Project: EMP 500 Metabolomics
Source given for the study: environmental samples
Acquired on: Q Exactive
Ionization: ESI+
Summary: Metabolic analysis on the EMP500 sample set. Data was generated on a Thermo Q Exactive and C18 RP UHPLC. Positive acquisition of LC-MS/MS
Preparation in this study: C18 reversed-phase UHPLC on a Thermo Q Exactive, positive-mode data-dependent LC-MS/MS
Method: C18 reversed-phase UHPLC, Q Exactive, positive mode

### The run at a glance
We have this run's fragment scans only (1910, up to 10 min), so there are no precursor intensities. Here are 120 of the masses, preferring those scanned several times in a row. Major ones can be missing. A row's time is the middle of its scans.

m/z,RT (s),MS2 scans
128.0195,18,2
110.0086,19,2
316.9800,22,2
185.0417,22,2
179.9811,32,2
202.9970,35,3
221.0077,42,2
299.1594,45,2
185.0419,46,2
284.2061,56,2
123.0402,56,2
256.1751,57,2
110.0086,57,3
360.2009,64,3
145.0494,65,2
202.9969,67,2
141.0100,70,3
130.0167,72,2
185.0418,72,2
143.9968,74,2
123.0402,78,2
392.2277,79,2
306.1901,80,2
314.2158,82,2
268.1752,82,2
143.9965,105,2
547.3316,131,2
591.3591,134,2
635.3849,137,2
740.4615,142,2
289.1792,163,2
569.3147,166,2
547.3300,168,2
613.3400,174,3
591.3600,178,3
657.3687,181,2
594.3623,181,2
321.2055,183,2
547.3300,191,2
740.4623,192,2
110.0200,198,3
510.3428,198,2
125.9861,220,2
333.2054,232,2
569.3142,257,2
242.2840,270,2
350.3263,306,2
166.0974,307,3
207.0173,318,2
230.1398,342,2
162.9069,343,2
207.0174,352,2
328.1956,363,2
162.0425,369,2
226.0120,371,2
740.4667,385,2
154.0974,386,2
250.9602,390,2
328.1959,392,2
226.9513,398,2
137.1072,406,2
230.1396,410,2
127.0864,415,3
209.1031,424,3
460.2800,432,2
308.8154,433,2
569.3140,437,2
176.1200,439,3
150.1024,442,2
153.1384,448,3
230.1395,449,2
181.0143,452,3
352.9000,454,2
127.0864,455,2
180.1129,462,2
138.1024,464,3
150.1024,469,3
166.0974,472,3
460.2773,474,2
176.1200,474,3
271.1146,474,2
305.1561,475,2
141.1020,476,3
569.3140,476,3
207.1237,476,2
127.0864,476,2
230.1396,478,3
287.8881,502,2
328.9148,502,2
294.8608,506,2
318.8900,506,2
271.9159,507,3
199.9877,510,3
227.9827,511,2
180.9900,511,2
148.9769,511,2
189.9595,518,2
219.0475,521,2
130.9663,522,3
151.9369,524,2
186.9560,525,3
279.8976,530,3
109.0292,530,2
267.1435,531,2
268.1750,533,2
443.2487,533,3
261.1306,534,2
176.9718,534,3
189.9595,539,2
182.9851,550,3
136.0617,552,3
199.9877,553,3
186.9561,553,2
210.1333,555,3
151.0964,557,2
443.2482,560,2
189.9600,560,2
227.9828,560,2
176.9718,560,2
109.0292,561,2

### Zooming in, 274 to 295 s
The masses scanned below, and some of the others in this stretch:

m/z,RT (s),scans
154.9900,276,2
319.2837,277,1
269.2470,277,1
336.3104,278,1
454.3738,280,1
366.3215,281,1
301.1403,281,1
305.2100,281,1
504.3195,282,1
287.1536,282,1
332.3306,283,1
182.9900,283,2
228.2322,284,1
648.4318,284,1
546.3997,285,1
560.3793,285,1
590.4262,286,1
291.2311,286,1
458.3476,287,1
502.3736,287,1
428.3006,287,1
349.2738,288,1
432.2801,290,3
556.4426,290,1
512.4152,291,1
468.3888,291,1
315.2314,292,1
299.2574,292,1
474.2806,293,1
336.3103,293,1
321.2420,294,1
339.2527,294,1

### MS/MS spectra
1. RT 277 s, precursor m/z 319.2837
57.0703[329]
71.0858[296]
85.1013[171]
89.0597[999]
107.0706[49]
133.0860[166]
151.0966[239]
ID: Putatively Triethylene Glycol Monododecyl Ether (C18H38O4, [M+H]+): CCCCCCCCCCCCOCCOCCOCCO Chain, branch and double-bond positions are not determined.
Peak formulas, by exact mass: 151.0966 = C6H15O4+; 107.0706 = C4H11O3+; 85.1013 = C6H13+; 71.0858 = C5H11+; 57.0703 = C4H9+

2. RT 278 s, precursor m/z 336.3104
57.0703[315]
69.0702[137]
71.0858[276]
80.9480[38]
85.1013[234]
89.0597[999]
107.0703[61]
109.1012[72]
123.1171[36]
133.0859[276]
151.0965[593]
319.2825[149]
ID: Appears at about the same time as scan 1, and the two masses fit one molecule, C18H38O4, as [M+H]+ there and [M+NH4]+ here. [M+NH4]+ of C18H38O4; probably Triethylene Glycol Monododecyl Ether, CCCCCCCCCCCCOCCOCCOCCO or a near isomer. (p = 0.78). Likely class: Organooxygen compounds.
Peak formulas, by exact mass: 151.0965 = C6H15O4+; 109.1012 = C8H13+; 107.0703 = C4H11O3+; 85.1013 = C6H13+; 71.0858 = C5H11+; 69.0702 = C5H9+; 57.0703 = C4H9+

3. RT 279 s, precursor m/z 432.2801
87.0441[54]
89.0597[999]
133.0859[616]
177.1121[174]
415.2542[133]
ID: [M+NH4]+ of C18H38O10, probably Nonaethylene glycol, OCCOCCOCCOCCOCCOCCOCCOCCOCCO. (p = 0.88). Likely class: Organooxygen compounds.
Peak formulas, by exact mass: 415.2542 = C18H39O10+ (NH3 lost); 177.1121 = C8H17O4+ (*CCOCCOCCOCCO); 89.0597 = C4H9O2+ (*CCOCCO); 87.0441 = C4H7O2+
Ranked candidates for C18H38O10 [M+NH4]+: Nonaethylene glycol, OCCOCCOCCOCCOCCOCCOCCOCCOCCO (88%); something else (12%)

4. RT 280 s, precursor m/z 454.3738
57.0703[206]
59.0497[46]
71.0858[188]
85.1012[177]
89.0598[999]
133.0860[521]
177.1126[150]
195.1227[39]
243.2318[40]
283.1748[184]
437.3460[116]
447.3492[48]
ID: [M+NH4]+ of C23H48O7; a weak lead is CCCCCCCCCCCOCCOCCOCCOCCOCCOCCO or something close to it. (p = 0.67). Likely class: Organooxygen compounds.
Peak formulas, by exact mass: 437.3460 = C23H49O7+ (NH3 lost); 283.1748 = C12H27O7+; 243.2318 = C15H31O2+; 177.1126 = C8H17O4+; 89.0598 = C4H9O2+; 85.1012 = C6H13+; 71.0858 = C5H11+; 59.0497 = C3H7O+; 57.0703 = C4H9+

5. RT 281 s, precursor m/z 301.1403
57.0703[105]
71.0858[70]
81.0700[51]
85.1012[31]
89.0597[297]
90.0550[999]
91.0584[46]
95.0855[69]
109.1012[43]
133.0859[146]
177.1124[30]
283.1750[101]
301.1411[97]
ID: Best ion formula, uncertain: C16H22NaO4+. A better scan would help confirm this. Much of the strong signal is not assigned to this ion.

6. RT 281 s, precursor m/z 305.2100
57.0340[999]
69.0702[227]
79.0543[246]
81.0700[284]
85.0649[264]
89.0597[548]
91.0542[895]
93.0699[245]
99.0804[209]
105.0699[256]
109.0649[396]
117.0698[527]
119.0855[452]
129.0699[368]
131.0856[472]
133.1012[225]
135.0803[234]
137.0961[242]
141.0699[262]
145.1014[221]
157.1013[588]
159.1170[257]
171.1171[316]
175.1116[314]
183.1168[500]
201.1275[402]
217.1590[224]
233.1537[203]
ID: A weak lead: FA 18:5;O methyl ester, C19H28O3, [M+H]+. (p = 0.51).
Peak formulas, by exact mass: 233.1537 = C15H21O2+ (C4H8O lost); 217.1590 = C15H21O+ (C4H8O2 lost); 201.1275 = C14H17O+; 175.1116 = C12H15O+; 171.1171 = C13H15+; 159.1170 = C12H15+; 157.1013 = C12H13+; 145.1014 = C11H13+; 141.0699 = C11H9+; 137.0961 = C9H13O+; 135.0803 = C9H11O+; 131.0856 = C10H11+; 129.0699 = C10H9+; 119.0855 = C9H11+; 117.0698 = C9H9+; 109.0649 = C7H9O+; 105.0699 = C8H9+; 99.0804 = C6H11O+; 93.0699 = C7H9+; 91.0542 = C7H7+; 85.0649 = C5H9O+; 81.0700 = C6H9+; 79.0543 = C6H7+; 69.0702 = C5H9+; 57.0340 = C3H5O+

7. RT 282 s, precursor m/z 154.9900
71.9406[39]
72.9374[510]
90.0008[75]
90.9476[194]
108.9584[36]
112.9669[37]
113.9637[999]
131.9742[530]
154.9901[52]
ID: Likely inorganic or metal-containing ion. (p = 0.80)

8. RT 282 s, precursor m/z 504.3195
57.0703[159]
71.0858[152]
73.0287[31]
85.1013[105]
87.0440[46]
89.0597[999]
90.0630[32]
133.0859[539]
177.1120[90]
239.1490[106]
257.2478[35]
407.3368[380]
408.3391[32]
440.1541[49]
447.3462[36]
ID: [M+NH4]+ of C22H46O9S; probably C12-alkyl-5-ethoxy-sulfate, CCCCCCCCCCCCOCCOCCOCCOCCOCCOS(=O)(=O)O or a near isomer. (p = 0.72).
Peak formulas, by exact mass: 407.3368 = C22H47O6+ (H3NO3S lost); 239.1490 = C10H23O6+; 177.1120 = C8H17O4+; 89.0597 = C4H9O2+; 87.0440 = C4H7O2+; 85.1013 = C6H13+; 71.0858 = C5H11+; 57.0703 = C4H9+

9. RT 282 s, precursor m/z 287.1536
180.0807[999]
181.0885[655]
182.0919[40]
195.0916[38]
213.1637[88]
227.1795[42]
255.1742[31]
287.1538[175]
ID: Likely formula C20H18N2 ([M+H]+, ion C20H19N2+). (p = 0.71).
Peak formulas, by exact mass: 287.1538 = C20H19N2+ (precursor); 181.0885 = C13H11N+•; 180.0807 = C13H10N+

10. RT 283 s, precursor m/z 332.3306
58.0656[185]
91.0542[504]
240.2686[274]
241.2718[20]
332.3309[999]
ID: [M]+ of C23H42N; probably Benzyl-dimethyl-tetradecylammonium, CCCCCCCCCCCCCC[N+](C)(C)Cc1ccccc1 or a near isomer. (p = 0.86). Likely class: Benzene and substituted derivatives.
Peak formulas, by exact mass: 332.3309 = C23H42N+ (precursor); 240.2686 = C16H34N+ (C7H8 lost); 91.0542 = C7H7+; 58.0656 = C3H8N+

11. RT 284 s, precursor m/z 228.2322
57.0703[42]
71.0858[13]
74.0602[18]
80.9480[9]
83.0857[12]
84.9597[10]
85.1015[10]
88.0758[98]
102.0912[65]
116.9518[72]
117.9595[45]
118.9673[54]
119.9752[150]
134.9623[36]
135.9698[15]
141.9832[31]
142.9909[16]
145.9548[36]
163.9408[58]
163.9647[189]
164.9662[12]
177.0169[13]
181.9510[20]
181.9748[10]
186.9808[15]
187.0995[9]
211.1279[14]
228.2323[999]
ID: Likely formula C14H29NO ([M+H]+, ion C14H30NO+).

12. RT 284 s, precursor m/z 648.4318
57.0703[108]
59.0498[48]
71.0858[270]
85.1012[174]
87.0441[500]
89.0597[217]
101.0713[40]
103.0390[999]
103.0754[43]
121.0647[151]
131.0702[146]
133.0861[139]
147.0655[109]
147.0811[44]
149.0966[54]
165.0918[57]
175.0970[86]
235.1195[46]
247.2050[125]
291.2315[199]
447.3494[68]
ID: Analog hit: Nonoxynol-9 | CCCCCCCCCc1ccc(OCCOCCOCCOCCOCCOCCOCCOCCOCCO)cc1 | [M+NH4]+ | delta +13.9793 | +O -H2. 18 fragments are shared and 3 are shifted. Likely C33H58O11, observed as [M+NH4]+. Reads as CH2 oxidized to a carbonyl. The formula is firmer than the structure.
Peak formulas, by exact mass: 291.2315 = C19H31O2+; 247.2050 = C17H27O+; 175.0970 = C8H15O4+; 165.0918 = C10H13O2+; 149.0966 = C10H13O+; 147.0811 = C10H11O+; 147.0655 = C6H11O4+; 131.0702 = C6H11O3+; 121.0647 = C8H9O+; 103.0390 = C4H7O3+; 89.0597 = C4H9O2+; 87.0441 = C4H7O2+; 85.1012 = C6H13+; 71.0858 = C5H11+; 57.0703 = C4H9+

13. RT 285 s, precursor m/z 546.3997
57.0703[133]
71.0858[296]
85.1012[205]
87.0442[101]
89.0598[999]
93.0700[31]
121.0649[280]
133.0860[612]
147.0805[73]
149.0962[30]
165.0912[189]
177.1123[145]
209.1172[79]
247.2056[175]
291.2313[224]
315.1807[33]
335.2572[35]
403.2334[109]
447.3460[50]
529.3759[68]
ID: [M+NH4]+ of C29H52O8; a weak lead is CCCCCCCCCc1ccc(OCCOCCOCCOCCOCCOCCOCCO)cc1 or something close to it. (p = 0.52).
Peak formulas, by exact mass: 447.3460 = C28H47O4+; 403.2334 = C20H35O8+; 291.2313 = C19H31O2+; 247.2056 = C17H27O+; 209.1172 = C12H17O3+; 165.0912 = C10H13O2+; 147.0805 = C10H11O+; 121.0649 = C8H9O+; 87.0442 = C4H7O2+; 85.1012 = C6H13+; 71.0858 = C5H11+; 57.0703 = C4H9+
Ranked candidates for C29H52O8 [M+NH4]+: CCCCCCCCCc1ccc(OCCOCCOCCOCCOCCOCCOCCO)cc1 (22%); CCCCCCC(C)(C)c1ccc(OCCOCCOCCOCCOCCOCCOCCO)cc1 (18%); something else (60%)

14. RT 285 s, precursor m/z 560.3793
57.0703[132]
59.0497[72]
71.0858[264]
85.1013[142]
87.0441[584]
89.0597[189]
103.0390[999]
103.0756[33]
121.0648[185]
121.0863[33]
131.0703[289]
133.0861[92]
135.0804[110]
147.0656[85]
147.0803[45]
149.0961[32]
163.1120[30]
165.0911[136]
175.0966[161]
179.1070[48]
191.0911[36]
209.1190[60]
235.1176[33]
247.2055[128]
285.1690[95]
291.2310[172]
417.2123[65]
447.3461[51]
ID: [M+NH4]+ of C29H50O9; a weak lead is CCCCCCCCCc1ccc(OCCOCCOCCOCCOCCOCCOCC(=O)O)cc1 or something close to it. (p = 0.52).
Peak formulas, by exact mass: 447.3461 = C28H47O4+; 417.2123 = C20H33O9+; 291.2310 = C19H31O2+; 285.1690 = C15H25O5+; 247.2055 = C17H27O+; 179.1070 = C11H15O2+; 175.0966 = C8H15O4+; 165.0911 = C10H13O2+; 147.0803 = C10H11O+; 147.0656 = C6H11O4+; 135.0804 = C9H11O+; 131.0703 = C6H11O3+; 121.0648 = C8H9O+; 103.0390 = C4H7O3+; 89.0597 = C4H9O2+; 87.0441 = C4H7O2+; 85.1013 = C6H13+; 71.0858 = C5H11+; 59.0497 = C3H7O+; 57.0703 = C4H9+
Ranked candidates for C29H50O9 [M+NH4]+: CCCCCCCCCc1ccc(OCCOCCOCCOCCOCCOCCOCC(=O)O)cc1 (36%); CCC(C)CCC(CC)c1ccc(OCCOCCOCCOCCOCCOCCOCC(=O)O)cc1 (8%); something else (56%)

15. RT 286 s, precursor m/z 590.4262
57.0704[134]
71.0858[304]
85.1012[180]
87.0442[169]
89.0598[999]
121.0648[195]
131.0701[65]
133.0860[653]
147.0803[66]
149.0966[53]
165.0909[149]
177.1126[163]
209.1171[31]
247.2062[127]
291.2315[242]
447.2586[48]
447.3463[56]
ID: [M+NH4]+ of C31H56O9; a weak lead is CCCCCCCCCc1ccc(OCCOCCOCCOCCOCCOCCOCCOCCO)cc1 or something close to it. (p = 0.52). Likely class: Phenol ethers.
Peak formulas, by exact mass: 447.3463 = C28H47O4+; 447.2586 = C22H39O9+; 291.2315 = C19H31O2+; 247.2062 = C17H27O+; 165.0909 = C10H13O2+; 149.0966 = C10H13O+; 147.0803 = C10H11O+; 131.0701 = C6H11O3+; 121.0648 = C8H9O+; 87.0442 = C4H7O2+; 85.1012 = C6H13+; 71.0858 = C5H11+; 57.0704 = C4H9+
Ranked candidates for C31H56O9 [M+NH4]+: CCCCCCCCCc1ccc(OCCOCCOCCOCCOCCOCCOCCOCCO)cc1 (30%); CCCCCCC(C)(C)c1ccc(OCCOCCOCCOCCOCCOCCOCCOCCO)cc1 (20%); something else (50%)

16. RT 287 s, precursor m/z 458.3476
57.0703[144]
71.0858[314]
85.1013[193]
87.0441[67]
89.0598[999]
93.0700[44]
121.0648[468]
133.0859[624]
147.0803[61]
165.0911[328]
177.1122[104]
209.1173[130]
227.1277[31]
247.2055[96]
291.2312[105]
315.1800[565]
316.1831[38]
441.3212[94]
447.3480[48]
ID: Likely formula C25H44O6 ([M+NH4]+, ion C25H48NO6+). (p = 0.98). Likely class: Benzene and substituted derivatives.
Peak formulas, by exact mass: 441.3212 = C25H45O6+ (NH3 lost); 315.1800 = C16H27O6+; 247.2055 = C17H27O+; 209.1173 = C12H17O3+; 165.0911 = C10H13O2+; 147.0803 = C10H11O+; 121.0648 = C8H9O+; 93.0700 = C7H9+; 87.0441 = C4H7O2+; 85.1013 = C6H13+; 71.0858 = C5H11+; 57.0703 = C4H9+
Ranked candidates for C25H44O6 [M+NH4]+: CCCCCCC(C)(C)c1ccc(OCCOCCOCCOCCOCCO)cc1 (28%); CCCCCCCCCc1ccc(OCCOCCOCCOCCOCCO)cc1 (14%); something else (58%)

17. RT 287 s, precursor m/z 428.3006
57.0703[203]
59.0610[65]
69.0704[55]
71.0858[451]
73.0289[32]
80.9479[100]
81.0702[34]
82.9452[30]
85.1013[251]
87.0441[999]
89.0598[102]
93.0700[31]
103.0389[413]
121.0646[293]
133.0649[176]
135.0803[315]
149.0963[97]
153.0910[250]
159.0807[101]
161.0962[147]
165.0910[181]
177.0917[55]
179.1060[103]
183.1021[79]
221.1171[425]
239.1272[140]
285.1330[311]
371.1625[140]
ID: [M+NH4]+ of C23H38O6; a weak lead is 2-[2-[2-[2-(4-nonylphenoxy)ethoxy]ethoxy]ethoxy]acetic acid, CCCCCCCCCc1ccc(OCCOCCOCCOCC(=O)O)cc1 or something close to it. (p = 0.51).
Peak formulas, by exact mass: 285.1330 = C14H21O6+; 239.1272 = C13H19O4+; 221.1171 = C13H17O3+; 183.1021 = C10H15O3+; 179.1060 = C11H15O2+; 177.0917 = C11H13O2+; 165.0910 = C10H13O2+; 161.0962 = C11H13O+; 159.0807 = C11H11O+; 153.0910 = C9H13O2+; 149.0963 = C10H13O+; 135.0803 = C9H11O+; 133.0649 = C9H9O+; 121.0646 = C8H9O+; 103.0389 = C4H7O3+; 87.0441 = C4H7O2+; 85.1013 = C6H13+; 71.0858 = C5H11+; 69.0704 = C5H9+; 57.0703 = C4H9+
Ranked candidates for C23H38O6 [M+NH4]+: 2-[2-[2-[2-(4-nonylphenoxy)ethoxy]ethoxy]ethoxy]acetic acid, CCCCCCCCCc1ccc(OCCOCCOCCOCC(=O)O)cc1 (11%); CCC(C)CCC(CC)c1ccc(OCCOCCOCCOCC(=O)O)cc1 (8%); something else (81%)

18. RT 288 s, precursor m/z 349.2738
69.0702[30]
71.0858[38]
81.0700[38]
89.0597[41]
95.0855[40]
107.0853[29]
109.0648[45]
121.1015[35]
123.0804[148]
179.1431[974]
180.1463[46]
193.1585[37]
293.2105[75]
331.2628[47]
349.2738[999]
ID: [M+H]+ of C22H36O3; a weak lead is 12,15-Epoxy-13,14-dimethyleicosa-10,12,14-trienoic acid, CCCCCc1oc(C=CCCCCCCCCC(=O)O)c(C)c1C or something close to it. (p = 0.51).
Peak formulas, by exact mass: 349.2738 = C22H37O3+ (precursor); 331.2628 = C22H35O2+ (H2O lost); 293.2105 = C18H29O3+ (C4H8 lost); 179.1431 = C12H19O+; 123.0804 = C8H11O+; 109.0648 = C7H9O+; 95.0855 = C7H11+
Ranked candidates for C22H36O3 [M+H]+: 12,15-Epoxy-13,14-dimethyleicosa-10,12,14-trienoic acid, CCCCCc1oc(C=CCCCCCCCCC(=O)O)c(C)c1C (44%); 10-(4-octylfuran-3-yl)dec-8-enoic acid, CCCCCCCCc1cocc1CC=CCCCCCCC(=O)O (4%); something else (52%)

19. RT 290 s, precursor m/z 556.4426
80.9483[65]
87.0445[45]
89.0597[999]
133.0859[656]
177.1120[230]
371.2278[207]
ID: [M+NH4]+ of C28H58O9; probably Octaethylene glycol monododecyl ether, CCCCCCCCCCCCOCCOCCOCCOCCOCCOCCOCCOCCO or a near isomer. (p = 0.74).
Peak formulas, by exact mass: 371.2278 = C16H35O9+; 177.1120 = C8H17O4+; 89.0597 = C4H9O2+; 87.0445 = C4H7O2+

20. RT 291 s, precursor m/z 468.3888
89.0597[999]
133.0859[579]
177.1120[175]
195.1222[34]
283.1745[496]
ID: Likely formula C24H50O7 ([M+NH4]+, ion C24H54NO7+). (p = 0.84). Likely class: Organooxygen compounds.
Peak formulas, by exact mass: 283.1745 = C12H27O7+
Ranked candidates for C24H50O7 [M+NH4]+: Hexaethylene glycol monododecyl ether, CCCCCCCCCCCCOCCOCCOCCOCCOCCOCCO (38%); CCCCCCCCCCC(C)OCCOCCOCCOCCOCCOCCO (in silico) (5%); something else (57%)

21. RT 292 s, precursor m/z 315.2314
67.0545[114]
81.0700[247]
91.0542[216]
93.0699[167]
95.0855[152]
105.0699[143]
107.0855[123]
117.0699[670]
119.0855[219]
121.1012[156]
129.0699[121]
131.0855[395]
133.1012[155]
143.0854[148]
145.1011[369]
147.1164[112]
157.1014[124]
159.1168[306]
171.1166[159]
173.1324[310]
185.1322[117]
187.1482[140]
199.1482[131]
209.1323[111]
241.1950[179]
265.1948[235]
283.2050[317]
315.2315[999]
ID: A weak lead: FA 20:5;O methyl ester, C21H32O3, [M+H-H2O]+. (p = 0.84).
Peak formulas, by exact mass: 315.2315 = C21H31O2+ (precursor); 283.2050 = C20H27O+ (CH4O lost); 265.1948 = C20H25+; 241.1950 = C18H25+ (C3H6O2 lost); 199.1482 = C15H19+; 187.1482 = C14H19+; 185.1322 = C14H17+; 173.1324 = C13H17+; 171.1166 = C13H15+; 159.1168 = C12H15+; 157.1014 = C12H13+; 147.1164 = C11H15+; 145.1011 = C11H13+; 143.0854 = C11H11+; 131.0855 = C10H11+; 129.0699 = C10H9+; 121.1012 = C9H13+; 119.0855 = C9H11+; 117.0699 = C9H9+; 107.0855 = C8H11+; 105.0699 = C8H9+; 95.0855 = C7H11+; 93.0699 = C7H9+; 91.0542 = C7H7+; 81.0700 = C6H9+; 67.0545 = C5H7+

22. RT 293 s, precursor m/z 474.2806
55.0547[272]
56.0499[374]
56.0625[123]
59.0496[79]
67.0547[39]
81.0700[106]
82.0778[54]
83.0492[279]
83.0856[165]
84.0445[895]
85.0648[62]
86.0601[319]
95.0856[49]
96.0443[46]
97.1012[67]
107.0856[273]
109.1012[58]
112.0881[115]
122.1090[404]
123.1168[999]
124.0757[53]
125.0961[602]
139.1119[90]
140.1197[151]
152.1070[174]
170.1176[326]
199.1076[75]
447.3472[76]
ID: Likely formula C22H36N2O8 ([M+NH4]+, ion C22H40N3O8+). This ion alone may not settle the call. (p = 0.82).
Peak formulas, by exact mass: 199.1076 = C9H15N2O3+; 170.1176 = C9H16NO2+; 152.1070 = C9H14NO+; 139.1119 = C9H15O+; 125.0961 = C8H13O+; 124.0757 = C7H10NO+; 123.1168 = C9H15+; 109.1012 = C8H13+; 107.0856 = C8H11+; 97.1012 = C7H13+; 96.0443 = C5H6NO+; 95.0856 = C7H11+; 86.0601 = C4H8NO+; 85.0648 = C5H9O+; 84.0445 = C4H6NO+; 83.0856 = C6H11+; 83.0492 = C5H7O+; 81.0700 = C6H9+; 59.0496 = C3H7O+; 56.0499 = C3H6N+; 55.0547 = C4H7+

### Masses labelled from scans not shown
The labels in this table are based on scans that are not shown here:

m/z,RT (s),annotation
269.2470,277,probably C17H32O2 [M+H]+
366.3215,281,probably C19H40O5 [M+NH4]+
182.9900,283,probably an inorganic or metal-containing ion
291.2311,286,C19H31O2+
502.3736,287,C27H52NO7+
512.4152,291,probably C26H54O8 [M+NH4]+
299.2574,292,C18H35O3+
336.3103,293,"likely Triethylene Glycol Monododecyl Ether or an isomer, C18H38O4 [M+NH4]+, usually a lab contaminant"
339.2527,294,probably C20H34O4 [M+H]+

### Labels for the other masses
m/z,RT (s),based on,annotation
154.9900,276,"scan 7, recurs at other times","probably an inorganic or metal-containing ion (perhaps background, or a peak's tail)"
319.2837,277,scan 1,"putatively Triethylene Glycol Monododecyl Ether or an isomer, C18H38O4 [M+H]+, usually a lab contaminant"
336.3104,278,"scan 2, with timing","probably [M+NH4]+ of the molecule that gives 319.2837 (putatively Triethylene Glycol Monododecyl Ether or an isomer), usually a lab contaminant"
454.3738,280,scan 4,"tentatively CCCCCCCCCCCOCCOCCOCCOCCOCCOCCO or an isomer, C23H48O7 [M+NH4]+, usually a lab contaminant"
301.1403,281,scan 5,tentatively C16H22NaO4+ (the spectrum may be mixed)
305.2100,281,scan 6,"tentatively FA 18:5;O methyl ester, C19H28O3 [M+H]+"
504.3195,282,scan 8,"likely C12-alkyl-5-ethoxy-sulfate or an isomer, C22H46O9S [M+NH4]+, usually a lab contaminant"
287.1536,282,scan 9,probably C20H18N2 [M+H]+
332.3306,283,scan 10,"likely Benzyl-dimethyl-tetradecylammonium or an isomer, C23H42N [M]+, usually a lab contaminant"
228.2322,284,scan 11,probably C14H29NO [M+H]+
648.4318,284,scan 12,probably C33H58O11 [M+NH4]+
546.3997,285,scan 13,"tentatively CCCCCCCCCc1ccc(OCCOCCOCCOCCOCCOCCOCCO)cc1 or an isomer, C29H52O8 [M+NH4]+, usually a lab contaminant"
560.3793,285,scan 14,"tentatively CCCCCCCCCc1ccc(OCCOCCOCCOCCOCCOCCOCC(=O)O)cc1 or an isomer, C29H50O9 [M+NH4]+, usually a lab contaminant"
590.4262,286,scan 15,"tentatively CCCCCCCCCc1ccc(OCCOCCOCCOCCOCCOCCOCCOCCO)cc1 or an isomer, C31H56O9 [M+NH4]+, usually a lab contaminant"
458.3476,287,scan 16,probably C25H44O6 [M+NH4]+
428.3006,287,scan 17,"tentatively 2-[2-[2-[2-(4-nonylphenoxy)ethoxy]ethoxy]ethoxy]acetic acid or an isomer, C23H38O6 [M+NH4]+, usually a lab contaminant"
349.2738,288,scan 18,"tentatively 12,15-Epoxy-13,14-dimethyleicosa-10,12,14-trienoic acid or an isomer, C22H36O3 [M+H]+"
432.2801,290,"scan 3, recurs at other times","likely Nonaethylene glycol, C18H38O10 [M+NH4]+, usually a lab contaminant (perhaps background, or a peak's tail)"
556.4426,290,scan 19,"likely Octaethylene glycol monododecyl ether or an isomer, C28H58O9 [M+NH4]+, usually a lab contaminant"
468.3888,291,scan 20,probably C24H50O7 [M+NH4]+
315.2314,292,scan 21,"tentatively FA 20:5;O methyl ester, C21H32O3 [M+H-H2O]+"
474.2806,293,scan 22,probably C22H36N2O8 [M+NH4]+
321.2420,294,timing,probably [M+H-H2O]+ of the molecule that gives 339.2527 (C20H34O4)

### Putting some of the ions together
- At 277 s, 2 masses probably come from one molecule, putatively Triethylene Glycol Monododecyl Ether or an isomer (C18H38O4), usually a lab contaminant: 319.2837 [M+H]+ and 336.3104 [M+NH4]+.
- At 294 s, 2 masses probably come from one molecule, C20H34O4: 339.2527 [M+H]+ and 321.2420 [M+H-H2O]+.